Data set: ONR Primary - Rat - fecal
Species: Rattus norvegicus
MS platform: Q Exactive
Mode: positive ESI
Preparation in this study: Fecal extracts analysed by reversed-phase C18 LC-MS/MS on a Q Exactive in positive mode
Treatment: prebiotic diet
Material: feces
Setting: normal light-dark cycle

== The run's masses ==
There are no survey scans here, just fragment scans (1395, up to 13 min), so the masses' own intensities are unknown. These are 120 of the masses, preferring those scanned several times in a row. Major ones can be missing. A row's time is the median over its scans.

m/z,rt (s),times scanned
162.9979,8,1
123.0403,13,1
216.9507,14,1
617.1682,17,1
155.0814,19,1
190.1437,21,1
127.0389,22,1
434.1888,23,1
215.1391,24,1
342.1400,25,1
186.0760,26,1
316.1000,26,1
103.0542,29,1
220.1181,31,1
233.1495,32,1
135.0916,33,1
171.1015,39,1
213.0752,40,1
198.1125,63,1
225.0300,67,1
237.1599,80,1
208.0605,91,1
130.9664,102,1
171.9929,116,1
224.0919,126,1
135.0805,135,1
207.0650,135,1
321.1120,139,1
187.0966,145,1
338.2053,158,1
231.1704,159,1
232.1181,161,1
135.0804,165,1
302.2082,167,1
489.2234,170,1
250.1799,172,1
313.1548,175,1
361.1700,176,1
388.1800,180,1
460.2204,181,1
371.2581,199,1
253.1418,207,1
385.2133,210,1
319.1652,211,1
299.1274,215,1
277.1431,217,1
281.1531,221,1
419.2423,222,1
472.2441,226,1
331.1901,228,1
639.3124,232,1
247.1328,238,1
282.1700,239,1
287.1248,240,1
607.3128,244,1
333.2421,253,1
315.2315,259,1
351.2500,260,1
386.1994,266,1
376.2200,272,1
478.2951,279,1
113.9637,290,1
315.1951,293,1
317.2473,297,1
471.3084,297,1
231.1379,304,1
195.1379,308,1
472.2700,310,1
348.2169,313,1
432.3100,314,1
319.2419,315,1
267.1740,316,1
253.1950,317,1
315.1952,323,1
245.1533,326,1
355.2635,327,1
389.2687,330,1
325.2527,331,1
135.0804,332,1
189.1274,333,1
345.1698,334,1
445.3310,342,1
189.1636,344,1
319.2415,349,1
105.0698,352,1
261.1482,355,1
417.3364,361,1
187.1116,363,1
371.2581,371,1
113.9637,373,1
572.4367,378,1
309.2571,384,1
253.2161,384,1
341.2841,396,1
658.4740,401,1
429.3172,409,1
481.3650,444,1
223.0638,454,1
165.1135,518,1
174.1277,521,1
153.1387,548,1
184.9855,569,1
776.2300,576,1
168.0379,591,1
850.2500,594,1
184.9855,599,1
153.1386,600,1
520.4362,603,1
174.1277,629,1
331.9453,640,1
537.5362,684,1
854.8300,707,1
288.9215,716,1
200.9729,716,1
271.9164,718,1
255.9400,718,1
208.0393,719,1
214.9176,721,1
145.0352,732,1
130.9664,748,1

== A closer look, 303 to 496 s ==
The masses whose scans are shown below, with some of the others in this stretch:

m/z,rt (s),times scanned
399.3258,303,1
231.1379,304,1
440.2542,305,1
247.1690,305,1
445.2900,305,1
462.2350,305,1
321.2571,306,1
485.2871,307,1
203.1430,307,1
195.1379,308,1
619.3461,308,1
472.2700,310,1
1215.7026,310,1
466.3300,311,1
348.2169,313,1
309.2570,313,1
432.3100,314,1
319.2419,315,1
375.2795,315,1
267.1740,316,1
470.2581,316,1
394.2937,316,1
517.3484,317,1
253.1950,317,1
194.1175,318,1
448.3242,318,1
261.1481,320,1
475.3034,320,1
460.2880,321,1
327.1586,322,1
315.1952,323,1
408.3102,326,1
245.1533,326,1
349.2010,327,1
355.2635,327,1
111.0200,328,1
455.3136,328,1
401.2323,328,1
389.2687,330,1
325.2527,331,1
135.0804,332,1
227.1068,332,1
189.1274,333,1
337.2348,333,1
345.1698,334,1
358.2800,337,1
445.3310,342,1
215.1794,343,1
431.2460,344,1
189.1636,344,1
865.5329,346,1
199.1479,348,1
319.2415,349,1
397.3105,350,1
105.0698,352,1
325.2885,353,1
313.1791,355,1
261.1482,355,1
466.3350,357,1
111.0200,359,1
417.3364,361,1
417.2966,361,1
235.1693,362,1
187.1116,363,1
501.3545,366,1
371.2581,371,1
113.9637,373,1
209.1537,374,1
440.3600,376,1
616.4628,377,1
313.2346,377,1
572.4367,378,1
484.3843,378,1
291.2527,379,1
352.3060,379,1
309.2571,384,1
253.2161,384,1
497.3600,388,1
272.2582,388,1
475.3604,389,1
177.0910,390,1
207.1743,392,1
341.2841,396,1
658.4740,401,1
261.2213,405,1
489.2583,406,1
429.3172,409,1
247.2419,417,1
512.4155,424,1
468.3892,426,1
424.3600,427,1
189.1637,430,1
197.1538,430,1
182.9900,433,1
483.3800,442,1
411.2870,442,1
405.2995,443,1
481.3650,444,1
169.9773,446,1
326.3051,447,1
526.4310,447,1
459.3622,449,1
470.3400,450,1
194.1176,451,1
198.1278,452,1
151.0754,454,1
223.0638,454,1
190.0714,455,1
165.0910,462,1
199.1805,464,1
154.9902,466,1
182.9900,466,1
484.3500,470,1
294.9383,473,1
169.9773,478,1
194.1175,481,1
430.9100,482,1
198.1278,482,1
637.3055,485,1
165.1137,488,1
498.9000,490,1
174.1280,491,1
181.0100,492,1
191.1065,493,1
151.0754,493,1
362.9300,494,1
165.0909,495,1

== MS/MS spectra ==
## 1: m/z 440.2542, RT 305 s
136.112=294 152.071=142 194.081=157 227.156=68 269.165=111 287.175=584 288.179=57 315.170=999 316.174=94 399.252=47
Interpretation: Tentative formulas, best first: C25H34N3O4+ 0.60. Top candidate: [M+H]+ of C25H33N3O4. Under C25H34N3O4+: fragments: 315.170 C18H23N2O3+, 287.175 C17H23N2O2+, 269.165 C17H21N2O+, 194.081 C10H12NO3+, 152.071 C8H10NO2+, 136.112 C9H14N+.

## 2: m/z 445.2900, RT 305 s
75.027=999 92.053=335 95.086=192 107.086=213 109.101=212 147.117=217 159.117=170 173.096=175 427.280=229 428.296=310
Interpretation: Mass differences fit H2O to 427.280. Fragments with one fitting formula: 159.117 C12H15+, 147.117 C11H15+, 109.101 C8H13+, 107.086 C8H11+, 95.086 C7H11+.

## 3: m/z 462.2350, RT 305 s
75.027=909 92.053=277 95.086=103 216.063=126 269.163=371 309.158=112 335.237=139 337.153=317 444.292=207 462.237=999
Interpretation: Fragments with one fitting formula: 95.086 C7H11+.

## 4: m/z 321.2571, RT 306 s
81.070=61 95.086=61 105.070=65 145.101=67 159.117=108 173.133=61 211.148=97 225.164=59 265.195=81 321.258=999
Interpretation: Tentative composition C24H33+. A better scan would help confirm this.
Possible structures for C24H36O2 [M+H-2H2O]+ (probability):
CC12CCC(O)CC1=CC(O)C1C2CCC2(C)C(C3=CCCC3)CCC12 0.26
CC#CC(C)(O)C1CCC2C3CC=C4CC(O)CCC4(C)C3CCC21C 0.05
CC12CCC(C3=CCCC3)CC1=CC(O)C1C2CCC2(C)C(O)CCC12 0.05
C=CCC1(O)CC2C3CC=C4CC(O)CCC4(C)C3CCC2(C)C1=CC 0.03
something else 0.61
Peak assignments:
81.070 = C6H9+
95.086 = C7H11+
105.070 = C8H9+
145.101 = C11H13+ loss of C13H20
159.117 = C12H15+ loss of C12H18
173.133 = C13H17+ loss of C11H16
211.148 = C16H19+ loss of C8H14
225.164 = C17H21+ loss of C7H12
265.195 = C20H25+ loss of C4H8
321.258 = C24H33+ precursor

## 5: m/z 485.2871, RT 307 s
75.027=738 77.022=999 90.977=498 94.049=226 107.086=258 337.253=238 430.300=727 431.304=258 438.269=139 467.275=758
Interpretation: Fragments with one fitting formula: 107.086 C8H11+.

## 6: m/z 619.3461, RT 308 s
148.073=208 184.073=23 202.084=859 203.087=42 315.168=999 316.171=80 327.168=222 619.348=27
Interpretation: Likely Stercobilinogen, CCC1C(=O)NC(Cc2[nH]c(Cc3[nH]c(CC4NC(=O)C(C)C4CC)c(C)c3CCC(=O)O)c(CCC(=O)O)c2C)C1C (C33H48N4O6, [M+Na]+).
Possible structures for C33H48N4O6 [M+Na]+ (probability):
Stercobilinogen, CCC1C(=O)NC(Cc2[nH]c(Cc3[nH]c(CC4NC(=O)C(C)C4CC)c(C)c3CCC(=O)O)c(CCC(=O)O)c2C)C1C 0.77
something else 0.23
Peak assignments:
148.073 = C7H11NNaO+
202.084 = C10H13NNaO2+
619.348 = C33H48N4NaO6+ precursor

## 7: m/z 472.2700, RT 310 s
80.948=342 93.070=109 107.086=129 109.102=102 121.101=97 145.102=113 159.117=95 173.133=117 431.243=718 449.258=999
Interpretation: Fragments with one fitting formula: 173.133 C13H17+, 159.117 C12H15+, 145.102 C11H13+, 121.101 C9H13+, 109.102 C8H13+, 107.086 C8H11+, 93.070 C7H9+.

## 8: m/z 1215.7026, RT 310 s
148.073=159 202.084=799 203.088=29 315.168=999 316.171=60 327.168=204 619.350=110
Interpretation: Elutes with scan 6, and the two masses fit one molecule, C33H48N4O6, as [M+Na]+ there and [2M+Na]+ here. That would make the ion C66H96N8NaO12+.
Peak assignments:
148.073 = C7H11NNaO+

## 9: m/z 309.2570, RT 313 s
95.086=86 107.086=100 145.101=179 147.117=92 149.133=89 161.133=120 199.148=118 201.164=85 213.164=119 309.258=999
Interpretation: Tentative composition C23H33+. A better scan would help confirm this.
Peak assignments:
95.086 = C7H11+
107.086 = C8H11+
145.101 = C11H13+ loss of C12H20
147.117 = C11H15+ loss of C12H18
149.133 = C11H17+ loss of C12H16
161.133 = C12H17+ loss of C11H16
199.148 = C15H19+ loss of C8H14
201.164 = C15H21+ loss of C8H12
213.164 = C16H21+ loss of C7H12
309.258 = C23H33+ precursor

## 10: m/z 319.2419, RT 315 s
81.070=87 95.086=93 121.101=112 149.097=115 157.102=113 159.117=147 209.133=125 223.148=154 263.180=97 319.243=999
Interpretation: Tentative composition C24H31+. A better scan would help confirm this.
Peak assignments:
81.070 = C6H9+
95.086 = C7H11+
121.101 = C9H13+ loss of C15H18
157.102 = C12H13+ loss of C12H18
159.117 = C12H15+ loss of C12H16
209.133 = C16H17+ loss of C8H14
223.148 = C17H19+ loss of C7H12
263.180 = C20H23+ loss of C4H8
319.243 = C24H31+ precursor

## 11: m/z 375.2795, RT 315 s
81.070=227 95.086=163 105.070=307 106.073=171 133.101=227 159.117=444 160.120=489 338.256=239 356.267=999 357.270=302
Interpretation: Fragments with one fitting formula: 159.117 C12H15+, 133.101 C10H13+, 105.070 C8H9+, 95.086 C7H11+, 81.070 C6H9+.

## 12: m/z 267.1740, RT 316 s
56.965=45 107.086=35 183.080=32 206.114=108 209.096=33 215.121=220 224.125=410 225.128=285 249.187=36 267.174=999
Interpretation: Tentative composition C19H23O+. A better scan would help confirm this.

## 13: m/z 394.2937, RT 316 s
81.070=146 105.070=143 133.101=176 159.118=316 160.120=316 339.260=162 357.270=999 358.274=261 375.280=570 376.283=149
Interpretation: Fragments with one fitting formula: 159.118 C12H15+, 133.101 C10H13+, 105.070 C8H9+, 81.070 C6H9+.

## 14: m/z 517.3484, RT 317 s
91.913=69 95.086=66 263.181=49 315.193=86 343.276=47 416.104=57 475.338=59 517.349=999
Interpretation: Ion C26H49N2O8+, likely [M+H]+ of C26H48N2O8; structure open. A better scan would help confirm this.
Possible structures for C26H48N2O8 [M+H]+ (probability):
CCCCOC(=O)CN(CCN(CC(=O)OCCCC)CC(=O)OCCCC)CC(=O)OCCCC 0.34
something else 0.66
Peak assignments:
95.086 = C7H11+
263.181 = C20H23+
315.193 = C15H27N2O5+
475.338 = C24H47N2O7+ loss of C2H2O
517.349 = C26H49N2O8+ precursor

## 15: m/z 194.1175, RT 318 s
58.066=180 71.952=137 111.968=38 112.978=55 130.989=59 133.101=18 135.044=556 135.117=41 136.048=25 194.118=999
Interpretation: Ion C11H16NO2+, likely [M]+ of C11H16NO2; structure open.
Possible structures for C11H16NO2 [M]+ (probability):
(4-carboxyphenyl)methyl-trimethylazanium, C[N+](C)(C)Cc1ccc(C(=O)O)cc1 0.48
(3-carboxyphenyl)methyl-trimethylazanium, C[N+](C)(C)Cc1cccc(C(=O)O)c1 0.03
something else 0.49
Peak assignments:
58.066 = C3H8N+ loss of C8H8O2
135.044 = C8H7O2+ loss of C3H9N
135.117 = C10H15+ loss of CHNO2
194.118 = C11H16NO2+ precursor

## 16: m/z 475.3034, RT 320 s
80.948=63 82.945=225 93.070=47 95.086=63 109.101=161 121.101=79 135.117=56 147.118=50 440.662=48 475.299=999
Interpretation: Fragments with one fitting formula: 135.117 C10H15+, 121.101 C9H13+, 109.101 C8H13+, 95.086 C7H11+, 93.070 C7H9+.

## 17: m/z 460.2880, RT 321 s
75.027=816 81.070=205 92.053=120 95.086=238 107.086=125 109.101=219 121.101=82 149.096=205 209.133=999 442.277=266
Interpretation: Tentative formulas, best first: C27H42NO3S+ 0.87. Under C27H42NO3S+: fragment formulas: 442.277 C27H40NO2S+, 209.133 C16H17+, 149.096 C10H13O+, 121.101 C9H13+, 109.101 C8H13+, 107.086 C8H11+, 95.086 C7H11+, 92.053 C3H10NS+, 81.070 C6H9+, 75.027 C3H7S+.

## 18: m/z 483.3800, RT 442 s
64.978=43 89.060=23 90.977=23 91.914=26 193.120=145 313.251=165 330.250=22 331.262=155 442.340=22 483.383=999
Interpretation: Tentative composition C30H52NaO3+. A better scan would help confirm this.
Peak assignments:
193.120 = C10H18NaO2+
313.251 = C20H34NaO+ loss of C10H18O2
331.262 = C20H36NaO2+ loss of C10H16O
483.383 = C30H52NaO3+ precursor

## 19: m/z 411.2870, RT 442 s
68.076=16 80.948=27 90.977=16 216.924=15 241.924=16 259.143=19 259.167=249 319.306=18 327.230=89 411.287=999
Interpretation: Tentative composition C25H40NaO3+. A better scan would help confirm this.
Peak assignments:
259.167 = C15H24NaO2+ loss of C10H16O
327.230 = C20H32NaO2+ loss of C5H8O
411.287 = C25H40NaO3+ precursor

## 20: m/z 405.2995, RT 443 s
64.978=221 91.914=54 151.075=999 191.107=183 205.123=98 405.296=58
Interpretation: Tentatively 11'-Carboxy-gamma-chromanol, Cc1c(O)cc2c(c1C)OC(C)(CCCC(C)CCCC(C)CCC(=O)O)CC2 or a related isomer (C25H40O4, [M+H]+). Likely class: Prenol lipids.
Peak assignments:
151.075 = C9H11O2+
191.107 = C12H15O2+
205.123 = C13H17O2+
405.296 = C25H41O4+ precursor

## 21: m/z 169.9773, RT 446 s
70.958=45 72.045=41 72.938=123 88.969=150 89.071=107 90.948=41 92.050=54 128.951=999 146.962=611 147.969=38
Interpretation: Reads as inorganic or metal-containing ion.

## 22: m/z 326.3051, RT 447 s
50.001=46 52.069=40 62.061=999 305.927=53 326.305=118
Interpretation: Probably NAE 18:1, C20H39NO2, as [M+H]+.
Peak assignments:
62.061 = C2H8NO+
326.305 = C20H40NO2+ precursor

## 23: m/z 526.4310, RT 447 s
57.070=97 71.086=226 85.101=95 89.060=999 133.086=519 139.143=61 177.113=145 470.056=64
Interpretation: Tentatively CCCCCCCCCCCCCOCCOCCOCCOCCOCCOCCOCCO or a related isomer (C27H56O8, [M+NH4]+). Likely class: Organooxygen compounds.
Peak assignments:
57.070 = C4H9+
71.086 = C5H11+
85.101 = C6H13+

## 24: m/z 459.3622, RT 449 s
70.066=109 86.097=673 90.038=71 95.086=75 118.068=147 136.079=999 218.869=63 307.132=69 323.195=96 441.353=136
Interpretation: Mass differences fit H2O to 441.353. Fragments with one fitting formula: 95.086 C7H11+, 86.097 C5H12N+, 70.066 C4H8N+. Often a marker: 86.097 (leucine or isoleucine immonium); isomers are possible. Tentative formulas, best first: C25H51N2O3S+ 0.21.

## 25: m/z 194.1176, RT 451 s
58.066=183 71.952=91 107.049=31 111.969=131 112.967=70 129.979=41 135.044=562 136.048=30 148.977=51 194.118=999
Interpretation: Ion C11H16NO2+, likely [M]+ of C11H16NO2; structure open.
Possible structures for C11H16NO2 [M]+ (probability):
(4-carboxyphenyl)methyl-trimethylazanium, C[N+](C)(C)Cc1ccc(C(=O)O)cc1 0.53
something else 0.47
Peak assignments:
58.066 = C3H8N+ loss of C8H8O2
107.049 = C7H7O+ loss of C4H9NO
135.044 = C8H7O2+ loss of C3H9N
194.118 = C11H16NO2+ precursor

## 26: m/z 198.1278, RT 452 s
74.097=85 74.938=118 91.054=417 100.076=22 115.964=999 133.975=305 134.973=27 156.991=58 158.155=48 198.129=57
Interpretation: The ion is C14H16N+. Much of the strong signal is not assigned to this ion.

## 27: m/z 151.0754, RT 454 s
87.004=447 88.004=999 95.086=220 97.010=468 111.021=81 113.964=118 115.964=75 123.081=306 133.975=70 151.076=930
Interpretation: The ion is C9H11O2+. A better scan would help confirm this. Much of the strong signal is not assigned to this ion.

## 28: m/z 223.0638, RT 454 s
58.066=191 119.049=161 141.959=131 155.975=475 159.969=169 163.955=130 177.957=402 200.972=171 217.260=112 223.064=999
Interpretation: Reads as inorganic or metal-containing ion.

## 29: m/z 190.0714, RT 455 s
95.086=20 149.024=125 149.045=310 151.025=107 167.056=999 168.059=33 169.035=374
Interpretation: Reads as siloxane background ion.

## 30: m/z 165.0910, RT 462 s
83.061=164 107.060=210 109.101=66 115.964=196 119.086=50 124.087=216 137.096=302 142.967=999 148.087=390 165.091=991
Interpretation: Ion C10H13O2+, likely [M+H]+ of C10H12O2; structure open.

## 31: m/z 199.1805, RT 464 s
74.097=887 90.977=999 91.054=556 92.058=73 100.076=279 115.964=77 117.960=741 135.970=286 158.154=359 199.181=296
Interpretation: Tentative composition C11H23N2O+. Likely class: Organic carbonic acids and derivatives.
Peak assignments:
74.097 = C4H12N+ loss of C7H11NO
91.054 = C7H7+
100.076 = C5H10NO+ loss of C6H13N
158.154 = C9H20NO+ loss of C2H3N
199.181 = C11H23N2O+ precursor

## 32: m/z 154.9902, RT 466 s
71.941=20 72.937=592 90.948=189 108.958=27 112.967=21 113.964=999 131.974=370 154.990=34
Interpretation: Reads as inorganic or metal-containing ion.

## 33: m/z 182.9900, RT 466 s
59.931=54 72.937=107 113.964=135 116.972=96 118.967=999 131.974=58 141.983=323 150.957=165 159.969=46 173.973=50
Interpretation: Reads as inorganic or metal-containing ion.

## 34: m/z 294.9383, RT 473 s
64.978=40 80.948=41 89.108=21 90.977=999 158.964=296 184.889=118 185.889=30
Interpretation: Reads as salt cluster ion.

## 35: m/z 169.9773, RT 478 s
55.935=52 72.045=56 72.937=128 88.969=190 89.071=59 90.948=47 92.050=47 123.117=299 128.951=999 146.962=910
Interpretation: Reads as inorganic or metal-containing ion.

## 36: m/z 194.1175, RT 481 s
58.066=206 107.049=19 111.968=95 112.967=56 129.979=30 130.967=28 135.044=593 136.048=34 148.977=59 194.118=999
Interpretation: Ion C11H16NO2+, likely [M]+ of C11H16NO2; structure open.
Possible structures for C11H16NO2 [M]+ (probability):
(4-carboxyphenyl)methyl-trimethylazanium, C[N+](C)(C)Cc1ccc(C(=O)O)cc1 0.53
something else 0.47
Peak assignments:
58.066 = C3H8N+ loss of C8H8O2
135.044 = C8H7O2+ loss of C3H9N
194.118 = C11H16NO2+ precursor

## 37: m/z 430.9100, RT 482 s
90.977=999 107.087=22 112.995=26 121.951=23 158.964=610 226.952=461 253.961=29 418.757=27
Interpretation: Reads as salt cluster ion.

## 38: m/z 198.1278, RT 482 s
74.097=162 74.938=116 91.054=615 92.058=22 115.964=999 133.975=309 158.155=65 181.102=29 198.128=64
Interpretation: The ion is C14H16N+. Much of the strong signal is not assigned to this ion.

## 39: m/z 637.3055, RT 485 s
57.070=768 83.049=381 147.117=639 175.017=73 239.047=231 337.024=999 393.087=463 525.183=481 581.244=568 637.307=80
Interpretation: [M+H]+ of C33H50O8P2; best candidate, uncertain: CC(C)(C)c1ccc(OP2(=O)OCC3(CO2)COP(=O)(Oc2ccc(C(C)(C)C)cc2C(C)(C)C)OC3)c(C(C)(C)C)c1. Likely class: Organic phosphoric acids and derivatives.
Possible structures for C33H50O8P2 [M+H]+ (probability):
CC(C)(C)c1ccc(OP2(=O)OCC3(CO2)COP(=O)(Oc2ccc(C(C)(C)C)cc2C(C)(C)C)OC3)c(C(C)(C)C)c1 0.65
something else 0.35
Peak assignments:
57.070 = C4H9+
83.049 = C5H7O+
147.117 = C11H15+
175.017 = C6H8O4P+
239.047 = C11H12O4P+
337.024 = C11H15O8P2+
393.087 = C15H23O8P2+
525.183 = C25H35O8P2+ loss of C8H16
581.244 = C29H43O8P2+ loss of C4H8
637.307 = C33H51O8P2+ precursor

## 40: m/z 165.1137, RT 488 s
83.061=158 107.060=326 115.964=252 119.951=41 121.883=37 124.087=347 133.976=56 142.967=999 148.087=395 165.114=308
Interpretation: Tentative composition C8H13N4+.

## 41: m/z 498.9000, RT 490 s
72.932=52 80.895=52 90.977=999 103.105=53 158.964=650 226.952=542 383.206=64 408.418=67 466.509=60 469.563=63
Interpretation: Reads as salt cluster ion.

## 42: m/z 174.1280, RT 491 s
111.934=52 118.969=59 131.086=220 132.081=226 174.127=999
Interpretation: Ion C12H16N+, likely [M+H]+ of C12H15N; structure open.
Possible structures (probability):
MPTP, CN1CC=C(c2ccccc2)CC1 as [M+H]+ 0.33
N-[(E)-2-(2-methylphenyl)prop-1-enyl]ethanimine, CC=NC=C(C)c1ccccc1C as [M+H]+ 0.04
2,5-dimethyl-3-phenylpyrrolidin-3-ol, CC1CC(O)(c2ccccc2)C(C)N1 as [M+H-H2O]+ 0.03
something else 0.60
Peak assignments:
131.086 = C10H11+ loss of C2H5N
132.081 = C9H10N+ loss of C3H6
174.127 = C12H16N+ precursor

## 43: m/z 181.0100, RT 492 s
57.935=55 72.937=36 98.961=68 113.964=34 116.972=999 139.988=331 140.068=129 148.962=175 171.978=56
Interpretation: Reads as inorganic or metal-containing ion.

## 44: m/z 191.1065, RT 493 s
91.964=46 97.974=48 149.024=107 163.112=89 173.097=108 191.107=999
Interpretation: Ion C12H15O2+, likely [M+H]+ of C12H14O2; structure open.

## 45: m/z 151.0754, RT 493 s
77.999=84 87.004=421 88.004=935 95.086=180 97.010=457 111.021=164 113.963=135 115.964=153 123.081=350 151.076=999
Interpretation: Tentative composition C9H11O2+. This spectrum alone may not be enough to confirm it. Much of the strong signal is not assigned to this ion.

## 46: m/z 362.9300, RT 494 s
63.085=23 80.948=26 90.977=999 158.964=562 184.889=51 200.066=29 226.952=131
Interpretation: Reads as salt cluster ion.

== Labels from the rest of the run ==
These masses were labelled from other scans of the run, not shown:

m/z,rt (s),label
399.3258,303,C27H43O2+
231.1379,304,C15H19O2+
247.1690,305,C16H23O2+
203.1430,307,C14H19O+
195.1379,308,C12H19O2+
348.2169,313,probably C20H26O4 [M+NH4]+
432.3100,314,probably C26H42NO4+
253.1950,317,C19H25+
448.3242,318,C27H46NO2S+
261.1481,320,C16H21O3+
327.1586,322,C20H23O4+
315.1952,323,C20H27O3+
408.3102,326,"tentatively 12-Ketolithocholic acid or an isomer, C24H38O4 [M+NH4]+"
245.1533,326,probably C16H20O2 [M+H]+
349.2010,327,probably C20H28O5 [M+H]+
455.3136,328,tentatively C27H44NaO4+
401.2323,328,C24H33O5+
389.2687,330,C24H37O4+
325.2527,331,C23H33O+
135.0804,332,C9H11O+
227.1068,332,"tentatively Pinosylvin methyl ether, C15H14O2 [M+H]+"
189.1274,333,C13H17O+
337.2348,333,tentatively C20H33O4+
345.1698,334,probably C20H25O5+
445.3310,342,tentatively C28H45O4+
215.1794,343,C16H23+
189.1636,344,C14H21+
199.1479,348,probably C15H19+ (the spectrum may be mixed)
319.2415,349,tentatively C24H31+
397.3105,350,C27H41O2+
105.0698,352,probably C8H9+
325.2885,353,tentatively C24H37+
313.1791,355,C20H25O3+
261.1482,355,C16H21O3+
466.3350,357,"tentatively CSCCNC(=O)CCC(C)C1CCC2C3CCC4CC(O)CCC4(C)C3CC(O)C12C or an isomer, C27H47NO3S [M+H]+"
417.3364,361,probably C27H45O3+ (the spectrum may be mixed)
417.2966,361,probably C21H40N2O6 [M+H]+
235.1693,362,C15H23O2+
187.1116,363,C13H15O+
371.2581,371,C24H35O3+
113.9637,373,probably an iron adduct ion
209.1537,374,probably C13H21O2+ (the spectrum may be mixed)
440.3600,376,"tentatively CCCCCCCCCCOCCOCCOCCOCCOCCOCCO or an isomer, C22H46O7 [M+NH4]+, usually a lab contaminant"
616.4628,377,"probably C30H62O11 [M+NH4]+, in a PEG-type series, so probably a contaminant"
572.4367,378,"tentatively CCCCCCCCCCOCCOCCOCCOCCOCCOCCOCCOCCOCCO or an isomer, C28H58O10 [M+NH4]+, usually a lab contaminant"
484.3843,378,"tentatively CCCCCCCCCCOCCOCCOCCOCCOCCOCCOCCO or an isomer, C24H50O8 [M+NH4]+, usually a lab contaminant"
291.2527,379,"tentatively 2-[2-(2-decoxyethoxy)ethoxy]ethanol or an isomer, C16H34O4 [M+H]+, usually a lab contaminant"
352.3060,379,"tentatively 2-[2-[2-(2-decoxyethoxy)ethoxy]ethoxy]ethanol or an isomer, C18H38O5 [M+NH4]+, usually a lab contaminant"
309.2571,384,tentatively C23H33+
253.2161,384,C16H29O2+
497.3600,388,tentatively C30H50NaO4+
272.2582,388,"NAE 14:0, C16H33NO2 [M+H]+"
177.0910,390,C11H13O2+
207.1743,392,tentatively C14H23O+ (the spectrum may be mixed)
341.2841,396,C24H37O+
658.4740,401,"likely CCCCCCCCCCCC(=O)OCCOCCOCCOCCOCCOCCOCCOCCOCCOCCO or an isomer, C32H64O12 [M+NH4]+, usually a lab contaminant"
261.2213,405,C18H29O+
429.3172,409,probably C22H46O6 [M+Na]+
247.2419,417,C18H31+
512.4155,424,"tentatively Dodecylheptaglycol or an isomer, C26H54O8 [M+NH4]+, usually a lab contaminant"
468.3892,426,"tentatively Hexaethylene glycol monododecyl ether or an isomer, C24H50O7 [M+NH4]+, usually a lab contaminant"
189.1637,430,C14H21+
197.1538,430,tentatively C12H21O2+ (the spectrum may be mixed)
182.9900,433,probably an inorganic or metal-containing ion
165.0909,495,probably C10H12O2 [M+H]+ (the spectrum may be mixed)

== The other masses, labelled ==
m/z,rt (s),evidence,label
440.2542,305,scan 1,unknown
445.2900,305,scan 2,unknown
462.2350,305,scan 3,unknown
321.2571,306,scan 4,tentatively C24H33+
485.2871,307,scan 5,unknown
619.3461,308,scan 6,"likely Stercobilinogen, C33H48N4O6 [M+Na]+"
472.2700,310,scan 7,unknown
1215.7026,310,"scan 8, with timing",probably [2M+Na]+ of the molecule that gives 619.3461 (likely Stercobilinogen)
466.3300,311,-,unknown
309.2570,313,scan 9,tentatively C23H33+
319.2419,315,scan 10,tentatively C24H31+
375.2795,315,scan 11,unknown
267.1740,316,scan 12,tentatively C19H23O+
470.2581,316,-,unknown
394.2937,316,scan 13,unknown
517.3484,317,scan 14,probably C26H48N2O8 [M+H]+
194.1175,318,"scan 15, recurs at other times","probably C11H16NO2 [M]+ (perhaps background, or a peak's tail)"
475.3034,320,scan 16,unknown
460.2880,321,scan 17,unknown
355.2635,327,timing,probably [M+H-2H2O]+ of the molecule that gives 408.3102 (tentatively 12-Ketolithocholic acid or an isomer)
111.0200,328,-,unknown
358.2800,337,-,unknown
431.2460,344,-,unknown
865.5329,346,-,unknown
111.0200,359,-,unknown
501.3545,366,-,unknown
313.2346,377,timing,"probably [M+Na]+ of the molecule that gives 291.2527 (tentatively 2-[2-(2-decoxyethoxy)ethoxy]ethanol or an isomer), usually a lab contaminant"
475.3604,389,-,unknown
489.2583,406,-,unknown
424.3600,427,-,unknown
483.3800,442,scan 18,tentatively C30H52NaO3+
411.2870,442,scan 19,tentatively C25H40NaO3+
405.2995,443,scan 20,"tentatively 11'-Carboxy-gamma-chromanol or an isomer, C25H40O4 [M+H]+"
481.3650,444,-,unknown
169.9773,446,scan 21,probably an inorganic or metal-containing ion
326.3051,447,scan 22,"likely NAE 18:1, C20H39NO2 [M+H]+"
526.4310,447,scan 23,"tentatively CCCCCCCCCCCCCOCCOCCOCCOCCOCCOCCOCCO or an isomer, C27H56O8 [M+NH4]+, usually a lab contaminant"
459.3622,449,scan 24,unknown
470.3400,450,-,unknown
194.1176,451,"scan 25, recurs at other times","probably C11H16NO2 [M]+ (perhaps background, or a peak's tail)"
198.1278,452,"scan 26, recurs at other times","probably C14H16N+ (the spectrum may be mixed) (perhaps background, or a peak's tail)"
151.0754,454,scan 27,probably C9H11O2+ (the spectrum may be mixed)
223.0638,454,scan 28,probably an inorganic or metal-containing ion
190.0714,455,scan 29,probably a siloxane background ion
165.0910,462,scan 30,probably C10H12O2 [M+H]+
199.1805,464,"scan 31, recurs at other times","tentatively C11H23N2O+ (perhaps background, or a peak's tail)"
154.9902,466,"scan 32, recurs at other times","probably an inorganic or metal-containing ion (perhaps background, or a peak's tail)"
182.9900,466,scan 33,probably an inorganic or metal-containing ion
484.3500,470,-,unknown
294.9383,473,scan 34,probably a salt cluster ion
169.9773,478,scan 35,probably an inorganic or metal-containing ion
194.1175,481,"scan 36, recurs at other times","probably C11H16NO2 [M]+ (perhaps background, or a peak's tail)"
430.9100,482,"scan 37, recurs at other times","probably a salt cluster ion (perhaps background, or a peak's tail)"
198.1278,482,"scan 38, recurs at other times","probably C14H16N+ (the spectrum may be mixed) (perhaps background, or a peak's tail)"
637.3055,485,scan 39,"tentatively CC(C)(C)c1ccc(OP2(=O)OCC3(CO2)COP(=O)(Oc2ccc(C(C)(C)C)cc2C(C)(C)C)OC3)c(C(C)(C)C)c1, C33H50O8P2 [M+H]+, usually a lab contaminant"
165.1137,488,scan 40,tentatively C8H13N4+
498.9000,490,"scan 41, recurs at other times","probably a salt cluster ion (perhaps background, or a peak's tail)"
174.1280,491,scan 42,probably C12H15N [M+H]+
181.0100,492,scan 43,probably an inorganic or metal-containing ion
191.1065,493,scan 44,probably C12H14O2 [M+H]+
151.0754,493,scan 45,tentatively C9H11O2+ (the spectrum may be mixed)
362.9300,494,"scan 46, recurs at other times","probably a salt cluster ion (perhaps background, or a peak's tail)"

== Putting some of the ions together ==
- At 308 s, 2 masses probably come from one molecule, likely Stercobilinogen (C33H48N4O6): 619.3461 [M+Na]+ and 1215.7026 [2M+Na]+.
- At 326 s, 2 masses probably come from one molecule, tentatively 12-Ketolithocholic acid or an isomer (C24H38O4): 408.3102 [M+NH4]+ and 355.2635 [M+H-2H2O]+.
- At 379 s, 2 masses probably come from one molecule, tentatively 2-[2-(2-decoxyethoxy)ethoxy]ethanol or an isomer (C16H34O4), usually a lab contaminant: 291.2527 [M+H]+ and 313.2346 [M+Na]+.